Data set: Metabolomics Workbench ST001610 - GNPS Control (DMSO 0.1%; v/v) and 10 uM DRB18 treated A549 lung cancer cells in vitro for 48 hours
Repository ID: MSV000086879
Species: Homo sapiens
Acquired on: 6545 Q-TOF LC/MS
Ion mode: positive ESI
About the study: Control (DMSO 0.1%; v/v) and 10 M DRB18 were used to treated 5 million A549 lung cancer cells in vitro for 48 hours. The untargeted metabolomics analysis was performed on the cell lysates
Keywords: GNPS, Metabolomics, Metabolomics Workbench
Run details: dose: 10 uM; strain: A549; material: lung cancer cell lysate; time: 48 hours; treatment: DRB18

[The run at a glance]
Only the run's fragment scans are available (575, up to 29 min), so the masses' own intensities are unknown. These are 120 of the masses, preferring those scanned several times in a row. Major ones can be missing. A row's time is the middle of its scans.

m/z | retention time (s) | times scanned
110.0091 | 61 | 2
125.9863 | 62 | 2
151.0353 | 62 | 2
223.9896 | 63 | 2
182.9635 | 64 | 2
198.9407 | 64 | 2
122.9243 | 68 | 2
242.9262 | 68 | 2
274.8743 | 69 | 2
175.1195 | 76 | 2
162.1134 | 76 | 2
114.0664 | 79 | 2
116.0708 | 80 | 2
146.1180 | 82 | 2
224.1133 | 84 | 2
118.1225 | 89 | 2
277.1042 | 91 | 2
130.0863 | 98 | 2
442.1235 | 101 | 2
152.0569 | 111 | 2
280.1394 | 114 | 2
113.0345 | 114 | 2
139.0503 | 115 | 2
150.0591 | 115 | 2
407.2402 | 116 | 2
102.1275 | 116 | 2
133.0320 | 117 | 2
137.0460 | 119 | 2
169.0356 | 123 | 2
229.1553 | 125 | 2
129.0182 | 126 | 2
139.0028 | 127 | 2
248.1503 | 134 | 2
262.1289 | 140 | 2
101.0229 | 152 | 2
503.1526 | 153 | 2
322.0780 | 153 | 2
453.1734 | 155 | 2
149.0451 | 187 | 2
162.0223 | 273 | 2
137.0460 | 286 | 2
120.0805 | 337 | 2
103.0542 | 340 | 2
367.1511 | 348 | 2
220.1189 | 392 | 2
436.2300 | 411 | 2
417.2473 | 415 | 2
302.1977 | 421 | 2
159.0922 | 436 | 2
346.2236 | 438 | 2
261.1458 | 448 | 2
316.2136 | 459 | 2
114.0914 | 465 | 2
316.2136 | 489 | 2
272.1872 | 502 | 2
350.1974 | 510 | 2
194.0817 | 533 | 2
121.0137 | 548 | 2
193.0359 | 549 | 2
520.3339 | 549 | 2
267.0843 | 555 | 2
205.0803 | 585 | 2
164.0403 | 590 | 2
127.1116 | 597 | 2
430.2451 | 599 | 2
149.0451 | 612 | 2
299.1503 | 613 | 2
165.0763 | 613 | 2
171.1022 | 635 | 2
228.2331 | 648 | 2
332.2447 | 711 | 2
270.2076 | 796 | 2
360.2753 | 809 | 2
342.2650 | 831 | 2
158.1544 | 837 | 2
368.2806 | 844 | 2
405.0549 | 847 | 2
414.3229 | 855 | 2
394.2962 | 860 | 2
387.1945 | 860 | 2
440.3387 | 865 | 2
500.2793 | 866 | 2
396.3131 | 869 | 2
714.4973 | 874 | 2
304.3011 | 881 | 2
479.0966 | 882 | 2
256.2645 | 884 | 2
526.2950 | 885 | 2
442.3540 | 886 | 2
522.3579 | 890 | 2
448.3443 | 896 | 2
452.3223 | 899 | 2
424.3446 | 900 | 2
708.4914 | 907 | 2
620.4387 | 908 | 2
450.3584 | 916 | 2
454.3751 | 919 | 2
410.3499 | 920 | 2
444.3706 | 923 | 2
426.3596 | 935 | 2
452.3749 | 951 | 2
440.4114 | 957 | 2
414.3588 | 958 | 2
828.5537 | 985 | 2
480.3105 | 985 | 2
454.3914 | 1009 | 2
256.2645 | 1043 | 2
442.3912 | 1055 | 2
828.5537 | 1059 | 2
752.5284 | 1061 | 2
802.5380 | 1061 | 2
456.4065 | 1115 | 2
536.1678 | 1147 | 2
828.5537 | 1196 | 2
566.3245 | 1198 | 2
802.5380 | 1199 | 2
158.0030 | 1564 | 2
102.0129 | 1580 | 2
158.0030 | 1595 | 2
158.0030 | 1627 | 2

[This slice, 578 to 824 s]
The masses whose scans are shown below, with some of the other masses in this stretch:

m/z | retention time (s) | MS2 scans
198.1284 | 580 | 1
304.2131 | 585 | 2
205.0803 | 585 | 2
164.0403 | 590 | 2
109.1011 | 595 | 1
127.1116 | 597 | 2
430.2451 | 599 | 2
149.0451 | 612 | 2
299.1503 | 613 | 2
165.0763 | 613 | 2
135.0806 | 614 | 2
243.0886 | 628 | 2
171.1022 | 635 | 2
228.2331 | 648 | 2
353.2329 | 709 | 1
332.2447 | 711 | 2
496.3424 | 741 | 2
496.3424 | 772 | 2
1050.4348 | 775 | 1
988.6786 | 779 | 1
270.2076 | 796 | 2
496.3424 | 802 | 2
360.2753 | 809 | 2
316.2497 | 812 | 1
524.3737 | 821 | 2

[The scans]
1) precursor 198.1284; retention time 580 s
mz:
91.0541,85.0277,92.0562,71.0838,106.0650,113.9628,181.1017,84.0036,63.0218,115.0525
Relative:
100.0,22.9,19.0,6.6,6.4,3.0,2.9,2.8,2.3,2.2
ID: The ion is C14H16N+. Likely class: Benzene and substituted derivatives.
Assigned peaks: 106.0650: C7H8N+ (loss of C7H8); 91.0541: C7H7+

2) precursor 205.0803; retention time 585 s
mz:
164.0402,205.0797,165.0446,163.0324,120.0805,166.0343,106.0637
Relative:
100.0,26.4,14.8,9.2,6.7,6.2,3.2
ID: C11H13N2S+; most likely C11H12N2S as [M+H]+. No structure assigned.
Assigned peaks: 205.0797: C11H13N2S+ (precursor); 164.0402: C8H8N2S+•; 163.0324: C8H7N2S+ (loss of C3H6); 120.0805: C8H10N+ (loss of C3H3NS)

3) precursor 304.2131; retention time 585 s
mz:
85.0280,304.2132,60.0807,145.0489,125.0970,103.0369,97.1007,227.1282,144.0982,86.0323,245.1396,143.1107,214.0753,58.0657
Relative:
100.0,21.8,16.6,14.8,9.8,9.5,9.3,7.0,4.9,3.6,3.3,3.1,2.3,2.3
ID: [M+H]+ of CAR 8:0;O, C15H29NO5 (rule-based lipid annotation).
Assigned peaks: 304.2132: C15H30NO5+ (precursor); 227.1282: C12H19O4+; 145.0489: C6H9O4+; 125.0970: C8H13O+; 97.1007: C7H13+; 85.0280: C4H5O2+; 60.0807: C3H10N+

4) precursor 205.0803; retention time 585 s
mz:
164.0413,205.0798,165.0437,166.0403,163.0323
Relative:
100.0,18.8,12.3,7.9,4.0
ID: The ion is C11H13N2S+. This scan alone may not settle the call.

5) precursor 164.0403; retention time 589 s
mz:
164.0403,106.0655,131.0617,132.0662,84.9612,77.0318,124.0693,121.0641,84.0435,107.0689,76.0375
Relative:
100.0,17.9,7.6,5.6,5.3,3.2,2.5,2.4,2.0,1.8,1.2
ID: By mass alone: 132.0662 C5H10NO3+.

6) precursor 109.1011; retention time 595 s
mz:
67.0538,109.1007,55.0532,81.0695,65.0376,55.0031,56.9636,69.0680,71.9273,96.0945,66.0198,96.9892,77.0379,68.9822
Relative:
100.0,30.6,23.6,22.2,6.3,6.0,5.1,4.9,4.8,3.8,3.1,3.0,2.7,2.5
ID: Ion formula probably C8H13+. Another ion of the same compound would help confirm this.
Assigned peaks: 109.1007: C8H13+ (precursor); 81.0695: C6H9+ (loss of C2H4); 67.0538: C5H7+ (loss of C3H6); 65.0376: C5H5+ (loss of C3H8)

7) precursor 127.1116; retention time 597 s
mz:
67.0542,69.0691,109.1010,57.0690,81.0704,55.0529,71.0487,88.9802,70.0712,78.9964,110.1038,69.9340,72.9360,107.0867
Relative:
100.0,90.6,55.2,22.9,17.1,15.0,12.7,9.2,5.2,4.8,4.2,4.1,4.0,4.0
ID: C8H15O+; most likely C8H14O as [M+H]+. No structure assigned.
Assigned peaks: 109.1010: C8H13+ (loss of H2O); 81.0704: C6H9+ (loss of C2H6O); 71.0487: C4H7O+ (loss of C4H8); 69.0691: C5H9+ (loss of C3H6O); 67.0542: C5H7+ (loss of C3H8O); 57.0690: C4H9+ (loss of C4H6O)

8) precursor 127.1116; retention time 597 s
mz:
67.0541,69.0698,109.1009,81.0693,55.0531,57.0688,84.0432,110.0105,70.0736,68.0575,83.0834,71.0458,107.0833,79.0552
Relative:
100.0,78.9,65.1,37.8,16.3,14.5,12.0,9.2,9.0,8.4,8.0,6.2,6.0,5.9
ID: Mass differences fit H2O to 109.1009, C2H6O to 81.0693. By mass alone: 109.1009 C8H13+, 81.0693 C6H9+, 69.0698 C5H9+, 67.0541 C5H7+.

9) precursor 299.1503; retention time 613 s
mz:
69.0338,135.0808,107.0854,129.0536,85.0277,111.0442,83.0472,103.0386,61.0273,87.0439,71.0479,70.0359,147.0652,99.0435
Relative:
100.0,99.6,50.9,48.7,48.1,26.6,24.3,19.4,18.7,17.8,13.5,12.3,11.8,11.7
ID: C15H23O6+; most likely C15H22O6 as [M+H]+. No structure assigned.
Assigned peaks: 147.0652: C6H11O4+; 135.0808: C9H11O+; 111.0442: C6H7O2+; 107.0854: C8H11+; 103.0386: C4H7O3+; 99.0435: C5H7O2+; 87.0439: C4H7O2+; 85.0277: C4H5O2+; 69.0338: C4H5O+
Possible structures for C15H22O6 [M+H]+ (probability): 14% Cc1ccc(C2OCC(O)C(C(O)C(O)CO)O2)cc1C; 11% Cc1ccc(C2OC(CO)C(O)C(C(O)CO)O2)cc1C; 5% Cc1ccc(C2OCC(O)C(C(O)C(O)CO)O2)c(C)c1; 70% not listed

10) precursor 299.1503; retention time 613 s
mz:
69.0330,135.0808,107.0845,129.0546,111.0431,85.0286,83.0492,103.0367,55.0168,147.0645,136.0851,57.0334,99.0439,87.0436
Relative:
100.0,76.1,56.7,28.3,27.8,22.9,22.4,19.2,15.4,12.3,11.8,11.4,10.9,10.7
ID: C15H23O6+; most likely C15H22O6 as [M+H]+. No structure assigned.
Assigned peaks: 147.0645: C6H11O4+; 135.0808: C9H11O+; 129.0546: C6H9O3+; 111.0431: C6H7O2+; 99.0439: C5H7O2+; 87.0436: C4H7O2+; 85.0286: C4H5O2+; 83.0492: C5H7O+; 69.0330: C4H5O+; 57.0334: C3H5O+
Possible structures for C15H22O6 [M+H]+ (probability): 14% Cc1ccc(C2OCC(O)C(C(O)C(O)CO)O2)cc1C; 11% Cc1ccc(C2OC(CO)C(O)C(C(O)CO)O2)cc1C; 5% Cc1ccc(C2OCC(O)C(C(O)C(O)CO)O2)c(C)c1; 70% not listed

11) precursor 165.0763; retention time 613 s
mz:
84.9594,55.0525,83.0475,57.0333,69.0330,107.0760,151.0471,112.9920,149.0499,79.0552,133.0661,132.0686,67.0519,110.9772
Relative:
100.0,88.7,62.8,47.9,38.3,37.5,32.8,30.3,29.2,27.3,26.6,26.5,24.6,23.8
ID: C6H13O5+; most likely C6H12O5 as [M+H]+. No structure assigned.

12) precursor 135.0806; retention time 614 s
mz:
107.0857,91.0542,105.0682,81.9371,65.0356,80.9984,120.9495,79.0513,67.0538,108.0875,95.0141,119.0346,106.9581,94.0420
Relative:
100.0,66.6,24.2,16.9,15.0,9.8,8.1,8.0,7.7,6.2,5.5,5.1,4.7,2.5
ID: C9H11O+; most likely C9H10O as [M+H]+. No structure assigned. Likely class: Benzene and substituted derivatives. This scan alone may not settle the call.
Assigned peaks: 107.0857: C8H11+ (loss of CO); 91.0542: C7H7+ (loss of C2H4O); 67.0538: C5H7+ (loss of C4H4O)
Possible structures for C9H10O [M+H]+ (probability): 13% 3,4-Dimethylbenzaldehyde, Cc1ccc(C=O)cc1C; 7% 2,4-Dimethylbenzaldehyde, Cc1ccc(C=O)c(C)c1; 4% 3,5-Dimethylbenzaldehyde, Cc1cc(C)cc(C=O)c1; 76% not listed

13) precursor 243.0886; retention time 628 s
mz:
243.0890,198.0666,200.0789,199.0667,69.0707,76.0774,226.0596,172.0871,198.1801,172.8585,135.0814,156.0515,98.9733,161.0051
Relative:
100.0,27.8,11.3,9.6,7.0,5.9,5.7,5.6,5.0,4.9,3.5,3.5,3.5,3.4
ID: Tentatively lumichrome, Cc1cc2nc3[nH]c(=O)[nH]c(=O)c3nc2cc1C (C12H10N4O2, [M+H]+).

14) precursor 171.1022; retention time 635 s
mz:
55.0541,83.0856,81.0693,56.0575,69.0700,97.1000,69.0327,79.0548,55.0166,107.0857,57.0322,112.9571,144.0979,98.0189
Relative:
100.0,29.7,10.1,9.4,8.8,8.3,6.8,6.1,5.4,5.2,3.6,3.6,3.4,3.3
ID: The ion is C9H15O3+. Likely class: Lactones.
Assigned peaks: 107.0857: C8H11+ (loss of CH2O2 + H2O); 83.0856: C6H11+ (loss of C3H4O3); 81.0693: C6H9+ (loss of C3H6O3); 79.0548: C6H7+ (loss of C3H8O3); 69.0700: C5H9+; 69.0327: C4H5O+; 55.0541: C4H7+

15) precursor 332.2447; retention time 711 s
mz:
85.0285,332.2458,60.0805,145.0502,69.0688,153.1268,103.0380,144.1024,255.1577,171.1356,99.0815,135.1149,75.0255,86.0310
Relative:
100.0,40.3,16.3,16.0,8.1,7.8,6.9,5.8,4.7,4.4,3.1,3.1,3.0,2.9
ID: acylcarnitine; CAR 10:0;O; C17H33NO5; [M+H]+.
Assigned peaks: 332.2458: C17H34NO5+ (precursor); 153.1268: C10H17O+; 145.0502: C6H9O4+; 144.1024: C7H14NO2+; 85.0285: C4H5O2+; 60.0805: C3H10N+

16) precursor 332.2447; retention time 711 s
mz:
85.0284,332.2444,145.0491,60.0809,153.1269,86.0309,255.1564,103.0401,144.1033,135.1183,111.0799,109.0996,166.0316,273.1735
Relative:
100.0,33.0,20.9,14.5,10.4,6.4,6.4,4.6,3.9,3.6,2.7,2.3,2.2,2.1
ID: [M+H]+ of CAR 10:0;O, C17H33NO5 (rule-based lipid annotation).
Assigned peaks: 332.2444: C17H34NO5+ (precursor); 153.1269: C10H17O+; 145.0491: C6H9O4+; 85.0284: C4H5O2+; 60.0809: C3H10N+

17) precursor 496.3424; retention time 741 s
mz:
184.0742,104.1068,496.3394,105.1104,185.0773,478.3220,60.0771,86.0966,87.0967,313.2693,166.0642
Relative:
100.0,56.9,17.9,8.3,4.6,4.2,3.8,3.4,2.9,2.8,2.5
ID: [M+H]+ of LPC 16:0, C24H50NO7P (rule-based lipid annotation). Branching and the place of the chain on the backbone are not determined.
Assigned peaks: 496.3394: C24H51NO7P+ (precursor); 184.0742: C5H15NO4P+; 104.1068: C5H14NO+

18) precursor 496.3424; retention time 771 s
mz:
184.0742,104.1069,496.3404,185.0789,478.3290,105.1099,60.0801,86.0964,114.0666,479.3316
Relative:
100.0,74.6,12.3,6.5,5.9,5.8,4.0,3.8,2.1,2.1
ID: Fragments are those of a lysophosphatidylcholine. Mass fits LPC 16:0, C24H50NO7P, as [M+H]+.
Assigned peaks: 496.3404: C24H51NO7P+ (precursor); 478.3290: C24H49NO6P+ (loss of H2O); 184.0742: C5H15NO4P+; 104.1069: C5H14NO+; 60.0801: C3H10N+

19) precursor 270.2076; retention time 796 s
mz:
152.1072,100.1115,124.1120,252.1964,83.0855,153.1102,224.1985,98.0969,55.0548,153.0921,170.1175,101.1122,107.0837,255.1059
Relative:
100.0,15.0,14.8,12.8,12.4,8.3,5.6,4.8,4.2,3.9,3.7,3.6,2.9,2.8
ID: C15H28NO3+; most likely C15H27NO3 as [M+H]+. No structure assigned. Likely class: Fatty Acyls.
Assigned peaks: 252.1964: C15H26NO2+ (loss of H2O); 152.1072: C9H14NO+; 124.1120: C8H14N+; 100.1115: C6H14N+; 98.0969: C6H12N+; 83.0855: C6H11+; 55.0548: C4H7+

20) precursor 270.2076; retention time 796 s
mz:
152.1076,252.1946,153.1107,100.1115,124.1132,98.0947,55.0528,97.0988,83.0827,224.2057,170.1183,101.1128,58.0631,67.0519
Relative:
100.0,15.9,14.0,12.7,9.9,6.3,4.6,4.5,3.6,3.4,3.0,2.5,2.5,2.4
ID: Ion formula probably C15H28NO3+. This spectrum alone may not be enough to confirm it.
Assigned peaks: 252.1946: C15H26NO2+ (loss of H2O); 152.1076: C9H14NO+; 100.1115: C6H14N+

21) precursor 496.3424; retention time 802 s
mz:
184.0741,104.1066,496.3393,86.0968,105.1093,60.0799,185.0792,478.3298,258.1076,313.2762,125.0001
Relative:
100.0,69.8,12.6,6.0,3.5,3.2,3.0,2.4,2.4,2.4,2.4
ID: Level 3: LPC 16:0 | C24H50NO7P | [M+H]+. The spectrum gives chain length, not branching or attachment site.
Assigned peaks: 496.3393: C24H51NO7P+ (precursor); 184.0741: C5H15NO4P+; 104.1066: C5H14NO+; 86.0968: C5H12N+

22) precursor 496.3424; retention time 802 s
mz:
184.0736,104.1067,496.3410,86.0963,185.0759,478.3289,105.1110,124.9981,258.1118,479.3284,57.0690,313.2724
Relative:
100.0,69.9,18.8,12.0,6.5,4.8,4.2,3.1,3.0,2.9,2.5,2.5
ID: LPC 16:0, C24H50NO7P, [M+H]+; lysophosphatidylcholine by its class-specific fragments.
Assigned peaks: 496.3410: C24H51NO7P+ (precursor); 478.3289: C24H49NO6P+ (loss of H2O); 184.0736: C5H15NO4P+; 104.1067: C5H14NO+; 86.0963: C5H12N+

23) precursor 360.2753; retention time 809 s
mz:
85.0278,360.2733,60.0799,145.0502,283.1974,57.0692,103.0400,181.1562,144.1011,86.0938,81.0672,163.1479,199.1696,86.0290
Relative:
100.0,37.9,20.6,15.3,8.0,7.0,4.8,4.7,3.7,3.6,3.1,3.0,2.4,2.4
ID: CAR 12:0;O, C19H37NO5, [M+H]+; acylcarnitine by its class-specific fragments.
Assigned peaks: 360.2733: C19H38NO5+ (precursor); 145.0502: C6H9O4+; 85.0278: C4H5O2+; 60.0799: C3H10N+; 57.0692: C4H9+

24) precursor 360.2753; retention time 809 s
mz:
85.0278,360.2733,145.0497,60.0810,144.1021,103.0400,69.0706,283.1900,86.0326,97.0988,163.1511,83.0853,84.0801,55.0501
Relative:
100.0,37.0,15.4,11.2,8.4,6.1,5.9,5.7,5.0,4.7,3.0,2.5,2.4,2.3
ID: Fragments are those of a acylcarnitine. Mass fits CAR 12:0;O, C19H37NO5, as [M+H]+.
Assigned peaks: 360.2733: C19H38NO5+ (precursor); 283.1900: C16H27O4+; 145.0497: C6H9O4+; 144.1021: C7H14NO2+; 85.0278: C4H5O2+; 69.0706: C5H9+; 60.0810: C3H10N+

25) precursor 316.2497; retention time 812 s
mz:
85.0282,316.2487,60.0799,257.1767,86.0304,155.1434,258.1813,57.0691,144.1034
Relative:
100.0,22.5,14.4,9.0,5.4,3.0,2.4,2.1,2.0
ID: C17H33NO4, seen as [M+H]+: CAR 10:0. Branching and the place of the chain on the backbone are not determined.
Assigned peaks: 316.2487: C17H34NO4+ (precursor); 155.1434: C10H19O+; 85.0282: C4H5O2+; 60.0799: C3H10N+

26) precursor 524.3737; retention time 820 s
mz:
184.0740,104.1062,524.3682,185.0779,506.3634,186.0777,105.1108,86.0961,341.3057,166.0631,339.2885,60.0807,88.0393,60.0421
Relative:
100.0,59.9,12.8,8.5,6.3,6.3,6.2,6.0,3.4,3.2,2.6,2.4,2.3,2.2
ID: lysophosphatidylcholine; LPC 18:0; C26H54NO7P; [M+H]+.
Assigned peaks: 524.3682: C26H55NO7P+ (precursor); 184.0740: C5H15NO4P+; 104.1062: C5H14NO+; 86.0961: C5H12N+

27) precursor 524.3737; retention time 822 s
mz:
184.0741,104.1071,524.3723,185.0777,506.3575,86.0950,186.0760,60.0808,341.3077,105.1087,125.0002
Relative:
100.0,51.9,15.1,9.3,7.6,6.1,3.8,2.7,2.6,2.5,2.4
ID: Lipid: LPC 18:0 (C26H54NO7P, [M+H]+).
Assigned peaks: 524.3723: C26H55NO7P+ (precursor); 184.0741: C5H15NO4P+; 104.1071: C5H14NO+

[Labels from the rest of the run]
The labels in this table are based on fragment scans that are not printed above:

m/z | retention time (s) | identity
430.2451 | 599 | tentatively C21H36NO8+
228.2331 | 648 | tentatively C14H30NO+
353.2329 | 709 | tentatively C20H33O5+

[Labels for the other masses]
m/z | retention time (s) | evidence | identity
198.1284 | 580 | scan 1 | C14H16N+
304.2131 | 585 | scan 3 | CAR 8:0;O, C15H29NO5 [M+H]+
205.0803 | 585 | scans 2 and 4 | probably C11H12N2S [M+H]+
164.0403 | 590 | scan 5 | unassigned
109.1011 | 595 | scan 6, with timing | probably [M+H-H2O]+ of the molecule that gives 127.1116 (C8H14O)
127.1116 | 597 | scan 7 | probably C8H14O [M+H]+
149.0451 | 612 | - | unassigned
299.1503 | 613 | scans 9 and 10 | probably C15H22O6 [M+H]+
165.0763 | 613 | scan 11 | probably C6H12O5 [M+H]+
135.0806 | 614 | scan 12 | probably C9H10O [M+H]+
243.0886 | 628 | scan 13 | tentatively lumichrome, C12H10N4O2 [M+H]+
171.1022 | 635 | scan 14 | C9H15O3+
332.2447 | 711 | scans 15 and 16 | CAR 10:0;O, C17H33NO5 [M+H]+
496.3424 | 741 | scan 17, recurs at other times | LPC 16:0, C24H50NO7P [M+H]+ (perhaps background, or a peak's tail)
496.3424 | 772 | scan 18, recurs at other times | LPC 16:0, C24H50NO7P [M+H]+ (perhaps background, or a peak's tail)
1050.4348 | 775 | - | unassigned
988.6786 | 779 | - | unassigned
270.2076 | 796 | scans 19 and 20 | probably C15H27NO3 [M+H]+
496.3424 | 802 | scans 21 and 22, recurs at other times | LPC 16:0, C24H50NO7P [M+H]+ (perhaps background, or a peak's tail)
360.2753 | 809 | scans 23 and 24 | CAR 12:0;O, C19H37NO5 [M+H]+
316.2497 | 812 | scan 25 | putatively CAR 10:0, C17H33NO4 [M+H]+
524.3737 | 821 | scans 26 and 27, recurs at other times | LPC 18:0, C26H54NO7P [M+H]+ (perhaps background, or a peak's tail)

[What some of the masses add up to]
- At 597 s, 2 masses probably come from one molecule, C8H14O: 127.1116 [M+H]+ and 109.1011 [M+H-H2O]+.